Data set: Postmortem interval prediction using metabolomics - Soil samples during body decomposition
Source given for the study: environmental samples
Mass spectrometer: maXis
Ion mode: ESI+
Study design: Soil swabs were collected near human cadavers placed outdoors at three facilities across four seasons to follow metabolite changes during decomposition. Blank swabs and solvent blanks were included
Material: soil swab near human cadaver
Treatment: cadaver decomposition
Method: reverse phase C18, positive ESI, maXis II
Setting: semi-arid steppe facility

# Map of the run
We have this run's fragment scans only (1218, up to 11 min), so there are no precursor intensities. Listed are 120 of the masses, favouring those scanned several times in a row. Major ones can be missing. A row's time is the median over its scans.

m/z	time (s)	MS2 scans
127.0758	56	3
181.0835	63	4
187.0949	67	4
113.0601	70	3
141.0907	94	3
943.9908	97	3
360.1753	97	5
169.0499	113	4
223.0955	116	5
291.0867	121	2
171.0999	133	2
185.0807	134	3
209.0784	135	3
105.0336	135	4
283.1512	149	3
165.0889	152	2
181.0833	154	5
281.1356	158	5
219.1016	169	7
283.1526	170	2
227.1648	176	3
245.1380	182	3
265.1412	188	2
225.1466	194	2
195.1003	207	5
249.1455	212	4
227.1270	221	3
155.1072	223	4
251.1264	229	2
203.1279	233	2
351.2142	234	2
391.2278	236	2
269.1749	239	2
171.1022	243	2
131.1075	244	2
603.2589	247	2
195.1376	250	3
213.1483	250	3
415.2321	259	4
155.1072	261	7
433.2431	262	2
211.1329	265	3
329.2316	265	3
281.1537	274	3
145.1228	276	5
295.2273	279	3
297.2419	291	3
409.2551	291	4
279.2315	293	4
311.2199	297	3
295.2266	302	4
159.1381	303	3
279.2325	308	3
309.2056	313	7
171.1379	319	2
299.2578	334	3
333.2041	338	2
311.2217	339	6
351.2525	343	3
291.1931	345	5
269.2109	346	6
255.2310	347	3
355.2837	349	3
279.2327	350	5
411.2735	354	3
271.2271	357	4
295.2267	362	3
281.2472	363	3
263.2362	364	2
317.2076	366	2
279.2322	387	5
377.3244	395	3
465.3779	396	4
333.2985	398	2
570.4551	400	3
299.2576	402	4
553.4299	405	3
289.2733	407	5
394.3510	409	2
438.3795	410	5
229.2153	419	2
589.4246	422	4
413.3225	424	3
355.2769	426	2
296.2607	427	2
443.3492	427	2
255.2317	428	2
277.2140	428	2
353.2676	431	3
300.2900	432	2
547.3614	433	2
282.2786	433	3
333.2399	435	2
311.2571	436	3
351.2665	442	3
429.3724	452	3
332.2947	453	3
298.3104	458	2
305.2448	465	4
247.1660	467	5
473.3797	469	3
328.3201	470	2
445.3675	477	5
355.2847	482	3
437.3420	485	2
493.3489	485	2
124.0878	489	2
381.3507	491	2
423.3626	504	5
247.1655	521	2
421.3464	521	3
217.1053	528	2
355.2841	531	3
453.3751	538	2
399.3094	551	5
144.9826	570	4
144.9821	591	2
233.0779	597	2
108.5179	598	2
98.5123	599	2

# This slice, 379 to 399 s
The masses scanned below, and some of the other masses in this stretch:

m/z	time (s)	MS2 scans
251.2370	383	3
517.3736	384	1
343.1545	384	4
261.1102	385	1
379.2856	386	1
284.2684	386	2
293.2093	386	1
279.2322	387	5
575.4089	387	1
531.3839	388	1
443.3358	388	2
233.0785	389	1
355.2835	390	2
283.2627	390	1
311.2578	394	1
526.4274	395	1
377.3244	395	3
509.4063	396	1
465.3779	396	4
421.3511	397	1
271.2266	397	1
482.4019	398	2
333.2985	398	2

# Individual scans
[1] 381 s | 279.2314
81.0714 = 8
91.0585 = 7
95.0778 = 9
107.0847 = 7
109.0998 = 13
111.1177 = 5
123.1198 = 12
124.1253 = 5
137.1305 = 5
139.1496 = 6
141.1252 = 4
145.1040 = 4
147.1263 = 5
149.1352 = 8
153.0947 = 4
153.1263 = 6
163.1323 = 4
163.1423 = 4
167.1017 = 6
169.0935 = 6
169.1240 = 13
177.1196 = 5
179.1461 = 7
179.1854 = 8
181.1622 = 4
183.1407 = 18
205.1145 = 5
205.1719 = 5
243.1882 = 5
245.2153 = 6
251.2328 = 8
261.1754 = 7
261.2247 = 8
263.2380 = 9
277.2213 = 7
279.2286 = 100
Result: Tentative composition C18H31O2+.

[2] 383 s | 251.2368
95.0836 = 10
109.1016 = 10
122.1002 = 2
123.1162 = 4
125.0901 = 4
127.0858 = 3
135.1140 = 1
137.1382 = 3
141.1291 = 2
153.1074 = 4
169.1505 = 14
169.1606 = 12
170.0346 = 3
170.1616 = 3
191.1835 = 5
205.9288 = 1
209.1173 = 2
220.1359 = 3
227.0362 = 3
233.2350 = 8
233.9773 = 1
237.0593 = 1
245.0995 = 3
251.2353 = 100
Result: Composition C17H31O+; not identified further. This scan alone may not settle the call.

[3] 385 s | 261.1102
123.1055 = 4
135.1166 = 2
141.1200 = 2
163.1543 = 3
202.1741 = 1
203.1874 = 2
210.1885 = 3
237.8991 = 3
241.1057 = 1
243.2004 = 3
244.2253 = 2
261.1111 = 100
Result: Composition C13H18NaO4+; not identified further. This ion alone may not settle the call.

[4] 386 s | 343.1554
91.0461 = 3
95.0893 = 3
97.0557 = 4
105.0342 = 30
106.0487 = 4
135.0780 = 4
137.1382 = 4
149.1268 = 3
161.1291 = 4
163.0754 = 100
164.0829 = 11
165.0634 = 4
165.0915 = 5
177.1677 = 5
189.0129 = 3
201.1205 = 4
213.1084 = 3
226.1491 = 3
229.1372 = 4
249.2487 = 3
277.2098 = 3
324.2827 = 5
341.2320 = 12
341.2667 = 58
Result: Tentatively Di(propylene glycol) dibenzoate, CC(COCC(C)OC(=O)c1ccccc1)OC(=O)c1ccccc1 (C20H22O5, [M+H]+).
Fragment ions:
- 105.0342 C7H5O+
- 163.0754 C10H11O2+
- 165.0915 C10H13O2+
Ranked candidates for C20H22O5 [M+H]+:
- Di(propylene glycol) dibenzoate, CC(COCC(C)OC(=O)c1ccccc1)OC(=O)c1ccccc1, p=0.58
- 2-(2-benzoyloxypropoxy)propyl benzoate, CC(COC(=O)c1ccccc1)OCC(C)OC(=O)c1ccccc1, p=0.08
- 3-(3-benzoyloxypropoxy)propyl benzoate, O=C(OCCCOCCCOC(=O)c1ccccc1)c1ccccc1, p=0.06
- not listed, p=0.28

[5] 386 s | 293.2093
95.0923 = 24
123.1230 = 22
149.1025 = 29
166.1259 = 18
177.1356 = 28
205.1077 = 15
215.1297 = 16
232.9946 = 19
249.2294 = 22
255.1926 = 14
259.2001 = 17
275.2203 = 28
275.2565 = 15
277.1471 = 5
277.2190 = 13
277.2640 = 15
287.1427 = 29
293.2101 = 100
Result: Tentative composition C18H29O3+. This scan alone may not settle the call. Much of the strong signal is not assigned to this ion.

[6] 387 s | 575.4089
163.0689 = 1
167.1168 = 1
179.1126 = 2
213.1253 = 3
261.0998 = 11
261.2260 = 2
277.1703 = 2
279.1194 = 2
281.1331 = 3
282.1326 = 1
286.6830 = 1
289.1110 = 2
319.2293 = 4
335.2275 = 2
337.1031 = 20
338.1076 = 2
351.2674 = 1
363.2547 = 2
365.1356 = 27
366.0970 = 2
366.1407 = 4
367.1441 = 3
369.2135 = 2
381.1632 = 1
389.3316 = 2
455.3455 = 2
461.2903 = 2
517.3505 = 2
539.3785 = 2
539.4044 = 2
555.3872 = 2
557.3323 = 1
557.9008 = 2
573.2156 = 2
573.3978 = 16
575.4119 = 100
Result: Tentative composition C29H60NaO9+. This ion alone may not settle the call.

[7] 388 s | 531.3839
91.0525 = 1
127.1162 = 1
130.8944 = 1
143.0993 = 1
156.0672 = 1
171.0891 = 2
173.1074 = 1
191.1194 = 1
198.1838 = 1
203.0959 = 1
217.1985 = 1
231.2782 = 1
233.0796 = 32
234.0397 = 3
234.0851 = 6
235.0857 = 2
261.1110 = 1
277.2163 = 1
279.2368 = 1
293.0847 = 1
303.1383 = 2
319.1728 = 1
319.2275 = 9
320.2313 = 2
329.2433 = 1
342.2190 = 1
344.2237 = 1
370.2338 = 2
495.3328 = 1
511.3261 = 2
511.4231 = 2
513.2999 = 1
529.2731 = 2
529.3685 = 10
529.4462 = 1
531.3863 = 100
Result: Tentative composition C27H56NaO8+. This ion alone may not settle the call.

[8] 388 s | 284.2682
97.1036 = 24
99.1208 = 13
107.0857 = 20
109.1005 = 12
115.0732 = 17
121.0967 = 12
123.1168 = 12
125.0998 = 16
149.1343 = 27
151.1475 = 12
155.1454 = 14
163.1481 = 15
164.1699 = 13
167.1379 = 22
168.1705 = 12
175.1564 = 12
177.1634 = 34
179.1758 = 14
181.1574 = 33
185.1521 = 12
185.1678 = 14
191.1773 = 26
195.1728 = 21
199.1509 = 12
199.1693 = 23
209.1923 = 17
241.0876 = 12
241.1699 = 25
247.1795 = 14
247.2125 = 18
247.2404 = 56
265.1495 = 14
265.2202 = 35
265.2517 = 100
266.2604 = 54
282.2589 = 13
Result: Tentative composition C18H35O2+. What was isolated is the M+1 isotope of that ion.

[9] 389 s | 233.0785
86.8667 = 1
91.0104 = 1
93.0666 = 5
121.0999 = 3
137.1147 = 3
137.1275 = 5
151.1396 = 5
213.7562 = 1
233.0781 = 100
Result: Tentative composition C11H14NaO4+. This ion alone may not settle the call.

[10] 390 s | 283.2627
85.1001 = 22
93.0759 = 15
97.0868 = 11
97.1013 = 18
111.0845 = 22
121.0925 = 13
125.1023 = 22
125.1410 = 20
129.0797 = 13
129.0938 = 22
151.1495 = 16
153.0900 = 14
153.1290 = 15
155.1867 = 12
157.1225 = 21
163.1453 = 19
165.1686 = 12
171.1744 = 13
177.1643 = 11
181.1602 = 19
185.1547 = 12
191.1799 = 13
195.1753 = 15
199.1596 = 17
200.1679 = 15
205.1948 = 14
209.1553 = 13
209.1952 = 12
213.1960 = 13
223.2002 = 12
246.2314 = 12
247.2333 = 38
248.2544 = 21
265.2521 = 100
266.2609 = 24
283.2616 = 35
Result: Composition C18H35O2+; not identified further. Much of the strong signal is not assigned to this ion.

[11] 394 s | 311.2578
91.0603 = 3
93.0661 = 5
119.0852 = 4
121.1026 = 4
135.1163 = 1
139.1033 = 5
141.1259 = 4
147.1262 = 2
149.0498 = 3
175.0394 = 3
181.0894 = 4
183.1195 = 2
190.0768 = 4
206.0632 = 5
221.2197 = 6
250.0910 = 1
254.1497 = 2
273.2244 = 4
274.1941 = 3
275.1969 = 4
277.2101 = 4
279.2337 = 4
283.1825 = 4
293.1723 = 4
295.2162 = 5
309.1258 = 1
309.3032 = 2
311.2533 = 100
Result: Neutral losses: CH4O to 279.2337. Small ions: 121.1026 C9H13+. No confident formula. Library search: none.

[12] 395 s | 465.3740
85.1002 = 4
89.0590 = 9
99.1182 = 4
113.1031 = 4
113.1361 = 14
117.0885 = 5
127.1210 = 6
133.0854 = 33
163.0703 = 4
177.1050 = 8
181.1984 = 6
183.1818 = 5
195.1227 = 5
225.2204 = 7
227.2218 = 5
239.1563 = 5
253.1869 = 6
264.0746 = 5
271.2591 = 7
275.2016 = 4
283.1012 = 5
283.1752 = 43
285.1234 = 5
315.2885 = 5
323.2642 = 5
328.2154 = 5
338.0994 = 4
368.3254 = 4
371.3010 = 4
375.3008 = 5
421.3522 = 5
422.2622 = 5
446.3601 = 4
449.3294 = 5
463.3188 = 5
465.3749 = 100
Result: Tentative composition C25H53O7+. This scan alone may not settle the call.

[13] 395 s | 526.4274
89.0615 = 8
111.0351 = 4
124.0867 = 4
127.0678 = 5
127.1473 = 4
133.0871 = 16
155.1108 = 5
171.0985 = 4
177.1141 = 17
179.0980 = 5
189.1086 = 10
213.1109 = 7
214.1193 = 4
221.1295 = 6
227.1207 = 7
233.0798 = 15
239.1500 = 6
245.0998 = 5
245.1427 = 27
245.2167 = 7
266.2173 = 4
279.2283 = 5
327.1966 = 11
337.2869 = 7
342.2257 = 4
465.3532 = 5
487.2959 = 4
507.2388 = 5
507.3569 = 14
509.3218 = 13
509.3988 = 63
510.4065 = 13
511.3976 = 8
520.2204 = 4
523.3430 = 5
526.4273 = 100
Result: Tentative composition C27H60NO8+. This scan alone may not settle the call.

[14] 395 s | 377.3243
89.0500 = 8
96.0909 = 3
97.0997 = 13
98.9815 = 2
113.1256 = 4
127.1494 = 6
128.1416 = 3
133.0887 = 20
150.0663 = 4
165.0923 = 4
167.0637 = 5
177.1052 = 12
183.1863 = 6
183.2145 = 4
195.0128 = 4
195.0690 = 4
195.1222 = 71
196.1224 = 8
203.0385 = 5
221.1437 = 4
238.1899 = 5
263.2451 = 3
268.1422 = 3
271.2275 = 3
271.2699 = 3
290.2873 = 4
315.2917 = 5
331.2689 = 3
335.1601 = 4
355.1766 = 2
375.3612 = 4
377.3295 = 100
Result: Ion C21H45O5+, likely [M+H]+ of C21H44O5; structure open. Likely class: Organooxygen compounds.
Fragment ions:
- 97.0997 C7H13+
- 127.1494 C9H19+
- 195.1222 C8H19O5+
- 315.2917 C19H39O3+
- 377.3295 precursor

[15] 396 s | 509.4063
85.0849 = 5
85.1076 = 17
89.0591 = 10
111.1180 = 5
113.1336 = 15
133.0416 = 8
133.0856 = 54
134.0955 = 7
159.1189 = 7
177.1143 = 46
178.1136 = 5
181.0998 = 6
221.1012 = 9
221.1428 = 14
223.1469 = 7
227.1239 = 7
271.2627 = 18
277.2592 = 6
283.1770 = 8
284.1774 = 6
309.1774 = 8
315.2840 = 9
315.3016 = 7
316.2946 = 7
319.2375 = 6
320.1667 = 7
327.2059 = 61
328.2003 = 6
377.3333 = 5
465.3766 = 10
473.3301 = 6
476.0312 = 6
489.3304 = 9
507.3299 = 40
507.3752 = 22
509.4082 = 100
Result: Tentative composition C27H57O8+. This scan alone may not settle the call.

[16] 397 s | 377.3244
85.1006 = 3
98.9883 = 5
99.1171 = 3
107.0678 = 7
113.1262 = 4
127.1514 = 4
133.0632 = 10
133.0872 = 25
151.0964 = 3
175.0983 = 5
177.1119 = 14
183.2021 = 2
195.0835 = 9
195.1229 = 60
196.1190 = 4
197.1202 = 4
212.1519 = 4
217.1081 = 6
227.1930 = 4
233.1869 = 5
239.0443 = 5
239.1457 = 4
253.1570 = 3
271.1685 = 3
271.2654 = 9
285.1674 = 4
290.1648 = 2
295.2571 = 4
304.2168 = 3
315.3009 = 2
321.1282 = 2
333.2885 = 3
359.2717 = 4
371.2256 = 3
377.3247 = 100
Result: Ion C21H45O5+, likely [M+H]+ of C21H44O5; structure open. Likely class: Organooxygen compounds.
Fragment ions:
- 85.1006 C6H13+
- 99.1171 C7H15+
- 151.0964 C6H15O4+
- 175.0983 C8H15O4+
- 195.1229 C8H19O5+
- 271.2654 C17H35O2+
- 377.3247 precursor
Ranked candidates for C21H44O5 [M+H]+:
- 2-[2-[2-(2-tridecoxyethoxy)ethoxy]ethoxy]ethanol, CCCCCCCCCCCCCOCCOCCOCCOCCO, p=0.38
- 2-[2-[2-(2-tridecan-5-yloxyethoxy)ethoxy]ethoxy]ethanol, CCCCCCCCC(CCCC)OCCOCCOCCOCCO, p=0.06
- 2-[2-[2-(2-tridecan-6-yloxyethoxy)ethoxy]ethoxy]ethanol, CCCCCCCC(CCCCC)OCCOCCOCCOCCO, p=0.06
- 2-[2-[2-(2-tridecan-7-yloxyethoxy)ethoxy]ethoxy]ethanol, CCCCCCC(CCCCCC)OCCOCCOCCOCCO, p=0.05
- not listed, p=0.45

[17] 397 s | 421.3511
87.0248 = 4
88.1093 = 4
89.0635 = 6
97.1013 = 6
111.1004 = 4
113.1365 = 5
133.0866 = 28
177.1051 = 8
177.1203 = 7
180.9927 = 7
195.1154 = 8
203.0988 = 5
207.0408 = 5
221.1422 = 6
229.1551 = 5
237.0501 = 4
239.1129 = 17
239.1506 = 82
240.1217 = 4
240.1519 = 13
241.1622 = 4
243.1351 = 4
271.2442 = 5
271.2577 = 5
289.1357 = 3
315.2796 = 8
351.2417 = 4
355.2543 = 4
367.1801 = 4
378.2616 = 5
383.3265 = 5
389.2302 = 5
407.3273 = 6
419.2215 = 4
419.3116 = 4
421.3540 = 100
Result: Tentative composition C23H49O6+.
Fragment ions:
- 97.1013 C7H13+
- 239.1506 C10H23O6+
- 421.3540 precursor
Ranked candidates for C23H48O6 [M+H]+:
- CC(C)CC(C)CCCC(C)CCOCCOCCOCCOCCOCCO, p=0.14
- CCC(CCCCCCOCCOCCOCCOCCOCCO)CC(C)C, p=0.06
- CCCCCCCCCC(CCC)OCCOCCOCCOCCOCCO, p=0.05
- 2-[2-[2-[2-(2-tridecoxyethoxy)ethoxy]ethoxy]ethoxy]ethanol, CCCCCCCCCCCCCOCCOCCOCCOCCOCCO, p=0.03
- CCCCCCCCOCCOCCOCCOCCOCCOCCCCC, p=0.03
- not listed, p=0.69

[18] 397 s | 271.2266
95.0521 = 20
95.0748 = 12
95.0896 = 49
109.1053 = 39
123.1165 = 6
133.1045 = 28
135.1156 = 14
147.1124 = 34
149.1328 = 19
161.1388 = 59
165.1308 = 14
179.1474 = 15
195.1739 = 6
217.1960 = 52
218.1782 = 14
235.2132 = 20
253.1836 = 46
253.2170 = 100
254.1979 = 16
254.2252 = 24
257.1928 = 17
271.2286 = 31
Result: Ion C16H31O3+, likely [M+H]+ of C16H30O3; structure open. Much of the strong signal is not assigned to this ion.

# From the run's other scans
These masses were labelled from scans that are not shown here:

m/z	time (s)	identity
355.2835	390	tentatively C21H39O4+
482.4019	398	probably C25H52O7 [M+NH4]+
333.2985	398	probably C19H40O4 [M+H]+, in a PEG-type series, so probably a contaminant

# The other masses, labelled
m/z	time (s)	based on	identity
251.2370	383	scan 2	probably C17H31O+
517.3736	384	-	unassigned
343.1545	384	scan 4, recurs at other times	tentatively Di(propylene glycol) dibenzoate, C20H22O5 [M+H]+, usually a lab contaminant (perhaps background, or a peak's tail)
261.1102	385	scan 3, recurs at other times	probably C13H18NaO4+ (perhaps background, or a peak's tail)
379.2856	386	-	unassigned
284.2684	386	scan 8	perhaps an isotope peak of C18H35O2+
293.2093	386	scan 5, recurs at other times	tentatively C18H29O3+ (the spectrum may be mixed) (perhaps background, or a peak's tail)
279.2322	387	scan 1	tentatively C18H31O2+
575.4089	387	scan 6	tentatively C29H60NaO9+
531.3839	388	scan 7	tentatively C27H56NaO8+
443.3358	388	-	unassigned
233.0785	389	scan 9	tentatively C11H14NaO4+
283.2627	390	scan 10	probably C18H35O2+ (the spectrum may be mixed)
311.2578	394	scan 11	unassigned
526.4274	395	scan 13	tentatively C27H60NO8+
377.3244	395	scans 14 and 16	probably C21H44O5 [M+H]+, in a PEG-type series, so probably a contaminant
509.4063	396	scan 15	tentatively C27H57O8+, in a PEG-type series, so probably a contaminant
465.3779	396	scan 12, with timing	probably [M+H]+ of the molecule that gives 482.4019 (C25H52O7)
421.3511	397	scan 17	tentatively C23H49O6+, in a PEG-type series, so probably a contaminant
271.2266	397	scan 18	probably C16H30O3 [M+H]+ (the spectrum may be mixed)

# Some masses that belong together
- At 398 s, 2 masses probably come from one molecule, C25H52O7: 482.4019 [M+NH4]+ and 465.3779 [M+H]+.